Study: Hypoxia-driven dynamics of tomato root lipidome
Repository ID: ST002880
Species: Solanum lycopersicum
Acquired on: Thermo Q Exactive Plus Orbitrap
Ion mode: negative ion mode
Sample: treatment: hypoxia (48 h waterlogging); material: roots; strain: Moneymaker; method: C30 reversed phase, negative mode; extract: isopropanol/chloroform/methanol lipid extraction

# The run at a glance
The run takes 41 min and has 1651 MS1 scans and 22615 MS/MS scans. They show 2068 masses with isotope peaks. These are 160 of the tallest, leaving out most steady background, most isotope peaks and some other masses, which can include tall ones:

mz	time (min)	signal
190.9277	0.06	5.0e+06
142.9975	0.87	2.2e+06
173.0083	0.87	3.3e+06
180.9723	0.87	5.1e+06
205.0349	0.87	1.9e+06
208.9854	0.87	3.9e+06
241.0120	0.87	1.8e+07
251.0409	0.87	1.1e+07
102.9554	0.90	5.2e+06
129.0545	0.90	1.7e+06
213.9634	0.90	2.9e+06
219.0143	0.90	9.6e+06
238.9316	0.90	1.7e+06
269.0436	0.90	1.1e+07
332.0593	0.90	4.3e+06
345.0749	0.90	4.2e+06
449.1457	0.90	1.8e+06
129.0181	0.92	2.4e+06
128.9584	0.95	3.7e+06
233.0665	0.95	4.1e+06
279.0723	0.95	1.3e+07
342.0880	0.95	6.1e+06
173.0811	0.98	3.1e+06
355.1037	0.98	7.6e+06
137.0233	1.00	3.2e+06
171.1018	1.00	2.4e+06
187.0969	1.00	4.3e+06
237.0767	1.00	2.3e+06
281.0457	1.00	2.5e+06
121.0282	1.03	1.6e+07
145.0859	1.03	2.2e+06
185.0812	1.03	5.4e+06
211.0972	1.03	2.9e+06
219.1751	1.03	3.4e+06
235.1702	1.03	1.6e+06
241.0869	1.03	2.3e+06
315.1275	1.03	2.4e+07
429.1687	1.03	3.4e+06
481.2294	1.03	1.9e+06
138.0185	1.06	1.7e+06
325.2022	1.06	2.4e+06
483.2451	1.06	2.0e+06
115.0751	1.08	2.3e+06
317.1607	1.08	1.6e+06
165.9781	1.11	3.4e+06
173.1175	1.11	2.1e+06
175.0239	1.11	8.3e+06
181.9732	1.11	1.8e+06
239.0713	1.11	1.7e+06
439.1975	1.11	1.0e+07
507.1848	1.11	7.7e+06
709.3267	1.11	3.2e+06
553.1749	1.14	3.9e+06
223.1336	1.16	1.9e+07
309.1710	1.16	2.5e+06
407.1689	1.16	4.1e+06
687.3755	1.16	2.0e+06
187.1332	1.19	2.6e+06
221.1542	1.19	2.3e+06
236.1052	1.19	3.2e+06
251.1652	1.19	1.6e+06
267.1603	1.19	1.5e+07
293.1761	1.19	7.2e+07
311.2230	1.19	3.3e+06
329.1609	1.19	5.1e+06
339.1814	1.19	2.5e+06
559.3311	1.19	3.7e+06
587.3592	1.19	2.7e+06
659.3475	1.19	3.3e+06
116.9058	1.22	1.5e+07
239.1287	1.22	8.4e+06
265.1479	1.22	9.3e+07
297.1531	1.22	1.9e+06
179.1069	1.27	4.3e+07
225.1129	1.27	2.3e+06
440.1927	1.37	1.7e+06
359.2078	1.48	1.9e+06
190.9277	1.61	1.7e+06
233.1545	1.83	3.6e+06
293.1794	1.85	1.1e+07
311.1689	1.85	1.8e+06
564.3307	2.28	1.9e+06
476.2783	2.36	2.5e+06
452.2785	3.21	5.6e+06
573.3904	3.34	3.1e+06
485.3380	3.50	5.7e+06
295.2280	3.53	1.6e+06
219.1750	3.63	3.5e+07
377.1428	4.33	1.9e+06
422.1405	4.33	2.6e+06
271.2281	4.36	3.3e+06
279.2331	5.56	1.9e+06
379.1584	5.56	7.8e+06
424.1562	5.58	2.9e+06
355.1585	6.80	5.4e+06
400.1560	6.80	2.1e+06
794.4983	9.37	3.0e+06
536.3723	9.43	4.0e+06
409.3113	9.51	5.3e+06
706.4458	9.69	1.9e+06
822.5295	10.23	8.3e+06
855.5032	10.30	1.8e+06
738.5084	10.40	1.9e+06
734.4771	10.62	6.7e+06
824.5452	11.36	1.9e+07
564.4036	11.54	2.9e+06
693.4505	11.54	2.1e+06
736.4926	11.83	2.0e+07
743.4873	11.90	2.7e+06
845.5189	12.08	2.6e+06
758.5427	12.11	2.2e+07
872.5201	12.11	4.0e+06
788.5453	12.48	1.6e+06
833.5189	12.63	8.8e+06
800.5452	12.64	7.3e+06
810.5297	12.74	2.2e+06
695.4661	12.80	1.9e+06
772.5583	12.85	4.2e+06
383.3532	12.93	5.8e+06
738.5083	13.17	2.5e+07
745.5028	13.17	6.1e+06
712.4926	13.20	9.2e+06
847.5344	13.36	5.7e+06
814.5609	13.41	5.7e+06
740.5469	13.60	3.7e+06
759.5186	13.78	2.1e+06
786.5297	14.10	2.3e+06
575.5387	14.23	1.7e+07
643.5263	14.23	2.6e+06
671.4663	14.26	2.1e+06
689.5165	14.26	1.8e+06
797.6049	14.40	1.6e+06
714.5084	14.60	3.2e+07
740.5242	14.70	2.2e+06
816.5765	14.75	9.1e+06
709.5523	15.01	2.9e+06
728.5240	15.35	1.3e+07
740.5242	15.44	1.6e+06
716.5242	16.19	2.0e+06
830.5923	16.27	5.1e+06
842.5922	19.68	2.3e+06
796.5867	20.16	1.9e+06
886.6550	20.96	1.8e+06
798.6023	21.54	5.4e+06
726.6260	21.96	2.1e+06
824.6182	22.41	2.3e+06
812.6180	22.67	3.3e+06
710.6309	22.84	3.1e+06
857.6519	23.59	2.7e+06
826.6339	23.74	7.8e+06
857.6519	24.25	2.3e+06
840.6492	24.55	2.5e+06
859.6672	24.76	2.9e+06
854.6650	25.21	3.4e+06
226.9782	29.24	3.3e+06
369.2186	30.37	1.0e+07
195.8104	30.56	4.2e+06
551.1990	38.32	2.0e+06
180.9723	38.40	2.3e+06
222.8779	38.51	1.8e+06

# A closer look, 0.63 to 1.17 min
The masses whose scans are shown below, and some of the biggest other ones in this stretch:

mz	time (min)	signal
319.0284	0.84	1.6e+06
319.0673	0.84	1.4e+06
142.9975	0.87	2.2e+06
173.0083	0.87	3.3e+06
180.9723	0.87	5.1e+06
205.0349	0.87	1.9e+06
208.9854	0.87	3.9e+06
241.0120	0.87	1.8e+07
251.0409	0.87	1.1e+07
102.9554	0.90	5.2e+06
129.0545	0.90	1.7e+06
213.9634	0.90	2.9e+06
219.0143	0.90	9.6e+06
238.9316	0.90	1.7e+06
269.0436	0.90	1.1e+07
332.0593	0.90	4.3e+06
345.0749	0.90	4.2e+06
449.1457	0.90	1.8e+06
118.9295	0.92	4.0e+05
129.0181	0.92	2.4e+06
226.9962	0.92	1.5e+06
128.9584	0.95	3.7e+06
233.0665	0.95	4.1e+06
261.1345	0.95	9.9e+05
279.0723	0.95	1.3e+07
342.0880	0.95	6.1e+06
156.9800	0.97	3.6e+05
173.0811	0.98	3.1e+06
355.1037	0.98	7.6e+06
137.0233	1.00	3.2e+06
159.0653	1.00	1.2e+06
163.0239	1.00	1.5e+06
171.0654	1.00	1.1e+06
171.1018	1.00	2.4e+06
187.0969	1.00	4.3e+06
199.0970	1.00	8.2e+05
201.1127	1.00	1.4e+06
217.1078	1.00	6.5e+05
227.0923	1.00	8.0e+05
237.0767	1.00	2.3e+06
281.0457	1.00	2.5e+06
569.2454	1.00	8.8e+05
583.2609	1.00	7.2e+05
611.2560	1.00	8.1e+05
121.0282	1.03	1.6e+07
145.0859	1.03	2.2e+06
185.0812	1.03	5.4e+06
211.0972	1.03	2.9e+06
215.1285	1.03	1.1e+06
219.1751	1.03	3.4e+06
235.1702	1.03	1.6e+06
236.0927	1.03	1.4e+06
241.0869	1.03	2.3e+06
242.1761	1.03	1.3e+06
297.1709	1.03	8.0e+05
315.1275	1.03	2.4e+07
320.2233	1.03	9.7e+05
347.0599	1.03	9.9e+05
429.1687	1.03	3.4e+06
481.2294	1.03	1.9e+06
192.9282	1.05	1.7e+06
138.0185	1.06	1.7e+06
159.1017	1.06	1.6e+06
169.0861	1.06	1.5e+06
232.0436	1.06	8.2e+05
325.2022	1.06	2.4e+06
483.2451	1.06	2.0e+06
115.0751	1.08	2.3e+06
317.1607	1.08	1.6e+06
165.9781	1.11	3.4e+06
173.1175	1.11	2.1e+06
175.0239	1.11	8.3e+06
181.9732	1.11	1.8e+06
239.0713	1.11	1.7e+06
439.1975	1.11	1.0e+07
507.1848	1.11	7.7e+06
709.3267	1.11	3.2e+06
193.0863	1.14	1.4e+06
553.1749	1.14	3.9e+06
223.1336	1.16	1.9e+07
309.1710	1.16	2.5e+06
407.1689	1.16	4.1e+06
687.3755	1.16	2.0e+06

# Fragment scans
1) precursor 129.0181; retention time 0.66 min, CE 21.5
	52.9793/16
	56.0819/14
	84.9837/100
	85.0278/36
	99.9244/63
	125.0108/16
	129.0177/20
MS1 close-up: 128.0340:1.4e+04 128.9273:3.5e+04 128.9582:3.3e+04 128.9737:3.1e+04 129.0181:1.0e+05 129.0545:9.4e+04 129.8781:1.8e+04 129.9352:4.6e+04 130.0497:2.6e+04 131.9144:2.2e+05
Reads as inorganic or metal-containing ion. A better scan would help confirm this. The spectrum may be mixed.

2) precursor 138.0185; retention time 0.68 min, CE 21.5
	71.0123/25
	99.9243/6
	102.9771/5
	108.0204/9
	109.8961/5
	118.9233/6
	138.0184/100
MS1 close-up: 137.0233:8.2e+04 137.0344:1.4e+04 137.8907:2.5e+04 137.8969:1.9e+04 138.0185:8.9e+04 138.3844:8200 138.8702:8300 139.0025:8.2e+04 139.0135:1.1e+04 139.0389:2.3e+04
Reads as inorganic or metal-containing ion. A better scan would help confirm this.

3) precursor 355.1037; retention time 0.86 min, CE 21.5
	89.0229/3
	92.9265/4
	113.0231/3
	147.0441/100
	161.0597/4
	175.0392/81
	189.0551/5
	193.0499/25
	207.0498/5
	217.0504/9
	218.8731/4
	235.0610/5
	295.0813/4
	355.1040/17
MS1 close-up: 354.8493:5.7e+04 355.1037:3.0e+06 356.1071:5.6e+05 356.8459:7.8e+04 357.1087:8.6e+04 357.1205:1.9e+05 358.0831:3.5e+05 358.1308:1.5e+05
Ion formula C16H19O9-; adduct and structure open.
Annotated peaks:
175.0392 = C10H7O3-
189.0551 = C11H9O3-
193.0499 = C10H9O4-
217.0504 = C12H9O4-
235.0610 = C12H11O5-
355.1040 = C16H19O9- precursor

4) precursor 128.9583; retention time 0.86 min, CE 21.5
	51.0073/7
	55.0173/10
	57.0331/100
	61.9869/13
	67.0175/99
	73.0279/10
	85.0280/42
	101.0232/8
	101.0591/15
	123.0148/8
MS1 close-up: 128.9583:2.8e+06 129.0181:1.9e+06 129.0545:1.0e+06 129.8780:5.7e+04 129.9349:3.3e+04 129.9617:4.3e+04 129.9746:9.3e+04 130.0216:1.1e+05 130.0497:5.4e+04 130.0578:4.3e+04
Reads as inorganic or metal-containing ion. A better scan would help confirm this. The spectrum may be mixed.

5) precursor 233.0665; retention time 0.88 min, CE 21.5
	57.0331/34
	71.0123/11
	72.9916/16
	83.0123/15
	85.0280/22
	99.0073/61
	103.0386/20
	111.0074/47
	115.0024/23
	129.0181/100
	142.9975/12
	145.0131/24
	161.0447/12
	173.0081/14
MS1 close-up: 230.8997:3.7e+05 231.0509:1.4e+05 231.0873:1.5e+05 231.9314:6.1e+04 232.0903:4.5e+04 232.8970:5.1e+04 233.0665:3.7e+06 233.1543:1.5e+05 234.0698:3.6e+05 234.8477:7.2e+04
C9H13O7-; most likely C9H14O7 as [M-H]-. No structure assigned.

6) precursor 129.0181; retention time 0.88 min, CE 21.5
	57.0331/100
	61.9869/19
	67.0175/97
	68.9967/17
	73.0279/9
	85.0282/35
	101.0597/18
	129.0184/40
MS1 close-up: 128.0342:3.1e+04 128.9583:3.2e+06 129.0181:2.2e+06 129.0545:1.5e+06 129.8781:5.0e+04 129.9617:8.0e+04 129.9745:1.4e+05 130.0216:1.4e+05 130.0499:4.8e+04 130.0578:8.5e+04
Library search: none. No confident formula. Mass differences fit CO2 to 85.0282. The spectrum may be mixed.

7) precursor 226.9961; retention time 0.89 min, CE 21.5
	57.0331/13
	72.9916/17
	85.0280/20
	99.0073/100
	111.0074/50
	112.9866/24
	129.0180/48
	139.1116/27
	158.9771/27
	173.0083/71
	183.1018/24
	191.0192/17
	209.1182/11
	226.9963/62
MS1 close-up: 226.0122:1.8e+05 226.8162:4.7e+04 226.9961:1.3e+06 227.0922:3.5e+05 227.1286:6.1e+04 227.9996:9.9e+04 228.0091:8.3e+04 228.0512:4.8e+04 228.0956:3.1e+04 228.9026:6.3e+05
Ion formula probably C6H8ClO7-. This ion alone may not settle the call.

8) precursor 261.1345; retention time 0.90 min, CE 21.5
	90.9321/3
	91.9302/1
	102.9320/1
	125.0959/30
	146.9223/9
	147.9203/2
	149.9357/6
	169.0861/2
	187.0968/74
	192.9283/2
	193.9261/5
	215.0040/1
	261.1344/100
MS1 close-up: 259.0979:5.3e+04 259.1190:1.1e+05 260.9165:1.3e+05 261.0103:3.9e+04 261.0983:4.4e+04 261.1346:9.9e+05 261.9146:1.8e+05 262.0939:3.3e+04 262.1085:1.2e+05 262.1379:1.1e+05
Ion formula probably C12H21O6-.
Annotated peaks:
187.0968 = C9H15O4- (C3H6O2 lost)
261.1344 = C12H21O6- precursor

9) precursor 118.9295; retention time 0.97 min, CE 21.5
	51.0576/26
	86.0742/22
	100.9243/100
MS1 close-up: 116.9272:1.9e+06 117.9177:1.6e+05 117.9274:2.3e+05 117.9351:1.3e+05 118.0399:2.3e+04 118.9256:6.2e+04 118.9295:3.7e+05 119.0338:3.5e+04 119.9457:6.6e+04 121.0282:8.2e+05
Reads as inorganic or metal-containing ion. A better scan would help confirm this.

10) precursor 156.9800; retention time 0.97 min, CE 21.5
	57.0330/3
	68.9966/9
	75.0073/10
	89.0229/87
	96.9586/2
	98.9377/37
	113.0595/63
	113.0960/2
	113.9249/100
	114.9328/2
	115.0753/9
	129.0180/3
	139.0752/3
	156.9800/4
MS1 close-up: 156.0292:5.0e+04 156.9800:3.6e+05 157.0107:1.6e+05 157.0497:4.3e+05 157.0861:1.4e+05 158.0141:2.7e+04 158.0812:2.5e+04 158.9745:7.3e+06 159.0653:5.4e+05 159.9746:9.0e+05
Reads as inorganic or metal-containing ion. A better scan would help confirm this. The spectrum may be mixed.

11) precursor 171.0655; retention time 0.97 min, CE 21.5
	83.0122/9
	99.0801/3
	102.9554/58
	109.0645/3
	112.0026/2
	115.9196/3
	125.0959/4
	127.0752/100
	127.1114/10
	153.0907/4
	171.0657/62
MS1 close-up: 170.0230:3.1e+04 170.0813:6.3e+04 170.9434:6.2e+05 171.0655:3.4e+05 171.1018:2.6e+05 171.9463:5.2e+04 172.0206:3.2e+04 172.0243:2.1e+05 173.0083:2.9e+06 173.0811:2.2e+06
Ion formula probably C8H11O4-. The spectrum may be mixed.

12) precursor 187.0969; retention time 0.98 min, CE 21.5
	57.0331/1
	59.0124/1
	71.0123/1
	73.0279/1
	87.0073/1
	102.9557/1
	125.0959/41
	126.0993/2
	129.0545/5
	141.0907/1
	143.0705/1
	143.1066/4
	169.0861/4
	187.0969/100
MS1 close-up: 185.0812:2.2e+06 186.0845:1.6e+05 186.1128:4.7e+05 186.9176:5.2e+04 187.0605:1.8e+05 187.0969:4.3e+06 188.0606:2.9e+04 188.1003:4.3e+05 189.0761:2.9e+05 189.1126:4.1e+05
C9H15O4-; most likely C9H16O4 as [M-H]-. No structure assigned.

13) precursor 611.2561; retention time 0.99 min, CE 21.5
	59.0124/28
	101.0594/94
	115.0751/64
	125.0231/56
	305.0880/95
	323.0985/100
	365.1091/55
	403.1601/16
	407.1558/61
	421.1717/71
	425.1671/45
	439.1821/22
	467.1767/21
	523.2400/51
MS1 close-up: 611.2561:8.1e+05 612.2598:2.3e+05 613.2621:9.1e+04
C26H43O16-; most likely C25H42O14 as [M+HCOO]-. No structure assigned.
Annotated peaks:
305.0880 = C12H17O9-
323.0985 = C12H19O10-
365.1091 = C14H21O11-
403.1601 = C18H27O10-
407.1558 = C17H27O11-
421.1717 = C18H29O11-
425.1671 = C17H29O12-
439.1821 = C18H31O12-
467.1767 = C19H31O13-
523.2400 = C23H39O13- (C3H4O3 lost)

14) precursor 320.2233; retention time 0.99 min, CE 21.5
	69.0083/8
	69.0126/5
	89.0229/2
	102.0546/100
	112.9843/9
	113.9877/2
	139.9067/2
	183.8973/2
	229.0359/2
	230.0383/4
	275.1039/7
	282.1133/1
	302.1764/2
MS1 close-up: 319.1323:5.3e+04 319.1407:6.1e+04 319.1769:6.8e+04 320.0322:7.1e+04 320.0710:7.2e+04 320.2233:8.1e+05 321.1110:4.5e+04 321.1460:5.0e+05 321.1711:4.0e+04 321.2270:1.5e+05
C19H30NO3-; most likely C19H31NO3 as [M-H]-. No structure assigned.

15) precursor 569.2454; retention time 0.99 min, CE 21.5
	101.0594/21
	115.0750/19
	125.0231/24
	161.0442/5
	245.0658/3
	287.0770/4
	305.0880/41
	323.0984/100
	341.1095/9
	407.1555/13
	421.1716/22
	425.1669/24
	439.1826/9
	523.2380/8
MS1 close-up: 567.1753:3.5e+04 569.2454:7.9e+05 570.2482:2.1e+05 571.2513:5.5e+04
Ion formula C24H41O15-; adduct and structure open. Likely class: Saccharolipids.
Annotated peaks:
287.0770 = C12H15O8-
305.0880 = C12H17O9-
323.0984 = C12H19O10-
341.1095 = C12H21O11-
407.1555 = C17H27O11-
421.1716 = C18H29O11-
425.1669 = C17H29O12-
439.1826 = C18H31O12-
523.2380 = C23H39O13- (CH2O2 lost)

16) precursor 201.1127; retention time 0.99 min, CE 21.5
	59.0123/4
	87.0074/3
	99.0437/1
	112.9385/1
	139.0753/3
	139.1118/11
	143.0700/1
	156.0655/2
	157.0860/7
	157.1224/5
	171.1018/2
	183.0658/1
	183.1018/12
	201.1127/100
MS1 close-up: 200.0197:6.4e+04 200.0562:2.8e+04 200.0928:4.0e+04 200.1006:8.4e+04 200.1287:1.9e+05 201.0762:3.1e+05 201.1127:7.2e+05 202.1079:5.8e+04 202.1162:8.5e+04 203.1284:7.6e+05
Ion formula C10H17O4-; adduct and structure open.
Annotated peaks:
157.0860 = C8H13O3- (C2H4O lost)
157.1224 = C9H17O2- (CO2 lost)
171.1018 = C9H15O3- (CH2O lost)
183.1018 = C10H15O3- (H2O lost)
201.1127 = C10H17O4- precursor

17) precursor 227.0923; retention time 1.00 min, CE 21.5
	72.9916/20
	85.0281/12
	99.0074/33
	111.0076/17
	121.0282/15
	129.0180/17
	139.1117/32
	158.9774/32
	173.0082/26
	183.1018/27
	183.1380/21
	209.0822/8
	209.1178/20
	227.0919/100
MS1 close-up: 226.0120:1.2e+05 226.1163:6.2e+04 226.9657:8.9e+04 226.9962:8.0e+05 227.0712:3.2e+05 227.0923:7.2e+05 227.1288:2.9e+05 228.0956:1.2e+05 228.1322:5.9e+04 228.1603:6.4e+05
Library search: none. No confident formula. Mass differences fit CO2 to 183.1018. The spectrum may be mixed.

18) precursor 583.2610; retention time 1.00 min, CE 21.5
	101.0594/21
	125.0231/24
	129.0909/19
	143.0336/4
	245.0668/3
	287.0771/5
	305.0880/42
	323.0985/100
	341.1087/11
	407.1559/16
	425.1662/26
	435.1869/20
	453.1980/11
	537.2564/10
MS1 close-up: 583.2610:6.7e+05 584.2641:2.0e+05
Ion formula C25H43O15-; adduct and structure open.
Annotated peaks:
287.0771 = C12H15O8-
305.0880 = C12H17O9-
323.0985 = C12H19O10-
341.1087 = C12H21O11-
407.1559 = C17H27O11-
425.1662 = C17H29O12-
435.1869 = C19H31O11-
453.1980 = C19H33O12-
537.2564 = C24H41O13- (CH2O2 lost)

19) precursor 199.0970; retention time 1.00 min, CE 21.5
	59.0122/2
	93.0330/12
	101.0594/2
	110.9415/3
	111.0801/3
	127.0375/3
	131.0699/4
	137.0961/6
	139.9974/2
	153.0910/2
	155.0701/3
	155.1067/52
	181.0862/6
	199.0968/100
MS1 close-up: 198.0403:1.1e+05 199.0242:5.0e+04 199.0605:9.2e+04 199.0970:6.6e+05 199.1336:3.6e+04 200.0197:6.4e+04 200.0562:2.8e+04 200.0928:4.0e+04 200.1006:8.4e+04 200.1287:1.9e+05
Ion formula probably C10H15O4-. A better scan would help confirm this.

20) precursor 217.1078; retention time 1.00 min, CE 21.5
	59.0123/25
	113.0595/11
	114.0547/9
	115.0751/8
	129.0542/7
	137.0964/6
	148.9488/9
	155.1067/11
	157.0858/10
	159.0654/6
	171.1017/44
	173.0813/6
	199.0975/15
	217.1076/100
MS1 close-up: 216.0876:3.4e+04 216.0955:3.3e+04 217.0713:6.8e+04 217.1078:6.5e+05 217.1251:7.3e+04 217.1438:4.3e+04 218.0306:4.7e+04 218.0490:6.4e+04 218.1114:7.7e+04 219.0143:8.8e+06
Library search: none. No confident formula. Mass differences fit H2O to 199.0975, CH2O2 to 171.1017, C2H4O2 to 157.0858.

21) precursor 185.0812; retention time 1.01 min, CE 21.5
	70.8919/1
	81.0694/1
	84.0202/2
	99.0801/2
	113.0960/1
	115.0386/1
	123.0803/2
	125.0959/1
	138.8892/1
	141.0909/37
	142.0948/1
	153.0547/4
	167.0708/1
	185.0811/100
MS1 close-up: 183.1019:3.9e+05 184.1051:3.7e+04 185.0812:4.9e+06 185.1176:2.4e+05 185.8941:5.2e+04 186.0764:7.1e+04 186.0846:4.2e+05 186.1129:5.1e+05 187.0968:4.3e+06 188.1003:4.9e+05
Ion formula probably C9H13O4-.

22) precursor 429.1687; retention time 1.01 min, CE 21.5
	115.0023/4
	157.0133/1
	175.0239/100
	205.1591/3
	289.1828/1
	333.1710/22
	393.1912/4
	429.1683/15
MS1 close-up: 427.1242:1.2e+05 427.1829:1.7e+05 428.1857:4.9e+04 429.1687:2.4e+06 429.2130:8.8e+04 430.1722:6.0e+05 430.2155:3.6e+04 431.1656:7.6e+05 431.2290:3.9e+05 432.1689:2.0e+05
C21H30ClO7-; most likely C21H30O7 as [M+Cl]-. No structure assigned.
Possible structures for C21H30O7 [M+Cl]- (probability):
0.16 CC(C)(C)c1cc(COC2=C(O)C(=O)OC2C(O)CO)cc(C(C)(C)C)c1O (in silico)
0.84 other
Annotated peaks:
175.0239 = C6H7O6-
333.1710 = C19H25O5- (C2H5ClO2 lost)
429.1683 = C21H30ClO7- precursor

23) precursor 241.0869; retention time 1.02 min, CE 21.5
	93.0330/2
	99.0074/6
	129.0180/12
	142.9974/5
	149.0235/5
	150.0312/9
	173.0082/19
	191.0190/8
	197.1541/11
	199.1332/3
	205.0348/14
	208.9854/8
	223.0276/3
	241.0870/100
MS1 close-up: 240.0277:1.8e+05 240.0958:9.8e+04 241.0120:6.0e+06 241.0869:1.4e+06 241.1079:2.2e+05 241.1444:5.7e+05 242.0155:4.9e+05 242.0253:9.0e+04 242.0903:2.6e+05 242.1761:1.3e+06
Ion formula C15H13O3-; adduct and structure open. Possibly formed in the source. The spectrum may be mixed.

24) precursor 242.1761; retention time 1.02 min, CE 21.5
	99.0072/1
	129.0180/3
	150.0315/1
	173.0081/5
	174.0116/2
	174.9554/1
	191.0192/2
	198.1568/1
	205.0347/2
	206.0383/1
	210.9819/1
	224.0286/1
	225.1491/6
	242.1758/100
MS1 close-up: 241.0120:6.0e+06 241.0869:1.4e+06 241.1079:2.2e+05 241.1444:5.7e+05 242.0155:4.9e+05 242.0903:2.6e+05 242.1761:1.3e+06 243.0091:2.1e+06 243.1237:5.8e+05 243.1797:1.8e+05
Ion formula probably C13H24NO3-. A better scan would help confirm this.

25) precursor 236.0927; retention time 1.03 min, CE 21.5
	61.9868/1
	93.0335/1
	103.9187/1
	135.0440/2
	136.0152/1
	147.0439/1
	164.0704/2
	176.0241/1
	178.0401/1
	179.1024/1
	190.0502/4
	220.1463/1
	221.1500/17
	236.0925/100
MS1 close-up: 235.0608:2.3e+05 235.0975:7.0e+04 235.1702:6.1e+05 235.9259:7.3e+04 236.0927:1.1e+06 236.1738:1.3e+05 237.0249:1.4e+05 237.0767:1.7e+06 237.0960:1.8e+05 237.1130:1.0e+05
Ion formula probably C12H14NO4-.

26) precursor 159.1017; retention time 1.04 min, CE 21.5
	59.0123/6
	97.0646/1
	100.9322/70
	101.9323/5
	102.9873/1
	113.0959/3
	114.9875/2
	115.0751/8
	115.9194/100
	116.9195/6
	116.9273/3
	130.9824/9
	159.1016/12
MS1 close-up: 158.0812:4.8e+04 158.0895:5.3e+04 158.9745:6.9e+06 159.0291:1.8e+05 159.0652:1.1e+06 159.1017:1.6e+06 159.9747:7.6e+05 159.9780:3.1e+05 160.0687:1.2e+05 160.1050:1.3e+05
Reads as inorganic or metal-containing ion. The spectrum may be mixed.

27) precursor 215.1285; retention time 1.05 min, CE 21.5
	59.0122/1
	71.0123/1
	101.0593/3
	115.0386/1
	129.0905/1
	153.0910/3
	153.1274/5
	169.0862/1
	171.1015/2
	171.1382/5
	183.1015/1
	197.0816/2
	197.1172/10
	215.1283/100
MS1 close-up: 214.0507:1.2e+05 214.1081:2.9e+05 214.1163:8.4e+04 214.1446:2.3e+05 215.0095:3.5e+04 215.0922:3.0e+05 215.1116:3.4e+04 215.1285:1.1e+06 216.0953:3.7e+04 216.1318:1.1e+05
C11H19O4-; most likely C11H20O4 as [M-H]-. No structure assigned.

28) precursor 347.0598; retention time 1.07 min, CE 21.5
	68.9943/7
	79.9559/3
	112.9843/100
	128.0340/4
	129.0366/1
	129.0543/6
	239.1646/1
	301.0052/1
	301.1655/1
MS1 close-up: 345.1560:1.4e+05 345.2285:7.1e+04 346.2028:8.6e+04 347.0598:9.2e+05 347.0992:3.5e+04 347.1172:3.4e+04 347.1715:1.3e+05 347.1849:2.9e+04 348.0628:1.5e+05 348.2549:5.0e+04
Ion formula probably C11H14F3O9-. This ion alone may not settle the call.

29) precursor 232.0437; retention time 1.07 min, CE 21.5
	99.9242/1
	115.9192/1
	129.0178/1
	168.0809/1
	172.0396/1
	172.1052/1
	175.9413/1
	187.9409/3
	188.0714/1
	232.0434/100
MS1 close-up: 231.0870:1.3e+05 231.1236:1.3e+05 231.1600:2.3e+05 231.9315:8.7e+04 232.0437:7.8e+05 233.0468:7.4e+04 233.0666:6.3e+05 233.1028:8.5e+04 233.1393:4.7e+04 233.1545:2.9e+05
Reads as inorganic or metal-containing ion.

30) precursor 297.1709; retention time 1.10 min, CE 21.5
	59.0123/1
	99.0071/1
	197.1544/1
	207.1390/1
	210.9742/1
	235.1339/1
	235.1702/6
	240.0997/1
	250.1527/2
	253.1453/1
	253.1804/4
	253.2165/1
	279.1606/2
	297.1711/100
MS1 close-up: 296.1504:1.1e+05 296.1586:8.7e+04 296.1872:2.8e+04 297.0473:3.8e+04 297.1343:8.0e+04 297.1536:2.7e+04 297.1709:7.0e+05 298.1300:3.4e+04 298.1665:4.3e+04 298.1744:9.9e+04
Ion formula C16H25O5-; adduct and structure open.
Annotated peaks:
197.1544 = C12H21O2-
207.1390 = C13H19O2- (C3H6O3 lost)
235.1339 = C14H19O3- (C2H6O2 lost)
235.1702 = C15H23O2- (CH2O3 lost)
253.1453 = C14H21O4- (C2H4O lost)
253.1804 = C15H25O3- (CO2 lost)
279.1606 = C16H23O4- (H2O lost)
297.1711 = C16H25O5- precursor

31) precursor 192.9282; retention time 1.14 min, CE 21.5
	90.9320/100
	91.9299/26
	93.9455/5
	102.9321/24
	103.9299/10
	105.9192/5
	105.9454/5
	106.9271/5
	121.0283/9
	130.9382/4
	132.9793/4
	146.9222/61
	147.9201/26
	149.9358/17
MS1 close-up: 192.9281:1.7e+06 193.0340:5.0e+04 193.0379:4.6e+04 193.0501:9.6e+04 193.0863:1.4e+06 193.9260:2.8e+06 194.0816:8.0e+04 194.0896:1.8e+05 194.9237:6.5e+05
Reads as inorganic or metal-containing ion. The spectrum may be mixed.

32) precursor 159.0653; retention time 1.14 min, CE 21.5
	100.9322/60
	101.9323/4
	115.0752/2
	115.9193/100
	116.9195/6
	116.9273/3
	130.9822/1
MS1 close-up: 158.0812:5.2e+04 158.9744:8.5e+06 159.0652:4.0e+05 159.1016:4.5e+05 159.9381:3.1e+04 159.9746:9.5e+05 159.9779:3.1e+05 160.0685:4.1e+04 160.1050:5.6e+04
Reads as inorganic or metal-containing ion. The spectrum may be mixed.

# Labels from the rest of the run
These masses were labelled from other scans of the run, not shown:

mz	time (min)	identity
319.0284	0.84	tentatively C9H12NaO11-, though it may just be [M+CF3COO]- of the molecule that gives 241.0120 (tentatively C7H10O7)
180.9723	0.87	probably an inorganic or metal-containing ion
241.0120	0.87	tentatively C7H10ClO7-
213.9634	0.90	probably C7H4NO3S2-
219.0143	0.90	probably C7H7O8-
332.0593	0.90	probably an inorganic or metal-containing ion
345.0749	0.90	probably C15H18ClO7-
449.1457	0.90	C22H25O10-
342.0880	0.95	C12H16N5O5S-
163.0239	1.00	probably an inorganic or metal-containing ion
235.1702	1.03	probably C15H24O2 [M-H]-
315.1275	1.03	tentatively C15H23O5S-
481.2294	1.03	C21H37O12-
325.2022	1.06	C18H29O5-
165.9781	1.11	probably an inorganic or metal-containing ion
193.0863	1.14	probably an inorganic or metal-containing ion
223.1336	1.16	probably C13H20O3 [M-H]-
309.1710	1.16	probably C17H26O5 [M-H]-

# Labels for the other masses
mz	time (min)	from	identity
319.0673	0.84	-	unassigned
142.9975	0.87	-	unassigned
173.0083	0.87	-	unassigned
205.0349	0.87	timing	probably [M-H]- of the molecule that gives 241.0120 (tentatively C7H10O7)
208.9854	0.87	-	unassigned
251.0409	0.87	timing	probably [M+HCOO]- of the molecule that gives 241.0120 (tentatively C7H10O7)
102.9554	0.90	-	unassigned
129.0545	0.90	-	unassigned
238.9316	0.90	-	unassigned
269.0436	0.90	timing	probably [M+Cl]- of the molecule that gives 233.0665 (C9H14O7)
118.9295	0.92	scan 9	probably an inorganic or metal-containing ion
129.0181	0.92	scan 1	probably an inorganic or metal-containing ion
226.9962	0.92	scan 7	tentatively C6H8ClO7-
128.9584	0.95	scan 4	probably an inorganic or metal-containing ion
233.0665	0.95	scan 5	probably C9H14O7 [M-H]-
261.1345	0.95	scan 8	tentatively C12H21O6-
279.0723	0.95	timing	probably [M+HCOO]- of the molecule that gives 233.0665 (C9H14O7)
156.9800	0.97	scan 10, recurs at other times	probably an inorganic or metal-containing ion (perhaps background, or a peak's tail)
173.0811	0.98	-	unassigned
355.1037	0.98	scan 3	C16H19O9-
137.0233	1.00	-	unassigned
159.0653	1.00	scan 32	probably an inorganic or metal-containing ion
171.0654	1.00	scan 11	tentatively C8H11O4- (the spectrum may be mixed)
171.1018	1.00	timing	probably an in-source fragment of the molecule that gives 201.1127 (C10H17O4-)
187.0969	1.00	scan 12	probably C9H16O4 [M-H]-
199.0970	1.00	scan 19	tentatively C10H15O4-
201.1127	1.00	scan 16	C10H17O4-
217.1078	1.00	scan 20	unassigned
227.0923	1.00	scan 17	unassigned
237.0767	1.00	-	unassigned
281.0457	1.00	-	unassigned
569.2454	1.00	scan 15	C24H41O15-
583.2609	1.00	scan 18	C25H43O15-
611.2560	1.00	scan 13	probably C25H42O14 [M+HCOO]-
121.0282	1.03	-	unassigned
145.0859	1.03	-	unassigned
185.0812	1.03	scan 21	tentatively C9H13O4-
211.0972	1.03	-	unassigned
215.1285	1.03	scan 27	probably C11H20O4 [M-H]-
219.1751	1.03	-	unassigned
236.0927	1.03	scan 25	tentatively C12H14NO4-
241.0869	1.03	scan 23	probably C15H13O3- (the spectrum may be mixed)
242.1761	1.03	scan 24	tentatively C13H24NO3-
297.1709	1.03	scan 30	C16H25O5-
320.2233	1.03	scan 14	probably C19H31NO3 [M-H]-
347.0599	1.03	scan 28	tentatively C11H14F3O9-
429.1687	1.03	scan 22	probably C21H30O7 [M+Cl]-
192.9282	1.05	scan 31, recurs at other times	probably an inorganic or metal-containing ion (perhaps background, or a peak's tail)
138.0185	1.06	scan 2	probably an inorganic or metal-containing ion
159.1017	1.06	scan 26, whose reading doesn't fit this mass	unassigned
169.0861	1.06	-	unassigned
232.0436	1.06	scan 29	probably an inorganic or metal-containing ion
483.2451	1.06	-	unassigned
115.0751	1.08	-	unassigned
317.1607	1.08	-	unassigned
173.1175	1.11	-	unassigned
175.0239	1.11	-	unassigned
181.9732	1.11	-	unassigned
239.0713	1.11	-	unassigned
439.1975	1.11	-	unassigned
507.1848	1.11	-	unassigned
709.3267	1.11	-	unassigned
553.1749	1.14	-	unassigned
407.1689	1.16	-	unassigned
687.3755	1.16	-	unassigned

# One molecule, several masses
- At 0.87 min, 3 masses probably come from one molecule, C7H10O7: 241.0120 [M+Cl]-, 205.0349 [M-H]- and 251.0409 [M+HCOO]-.
- At 0.95 min, 3 masses probably come from one molecule, C9H14O7: 233.0665 [M-H]-, 279.0723 [M+HCOO]- and 269.0436 [M+Cl]-.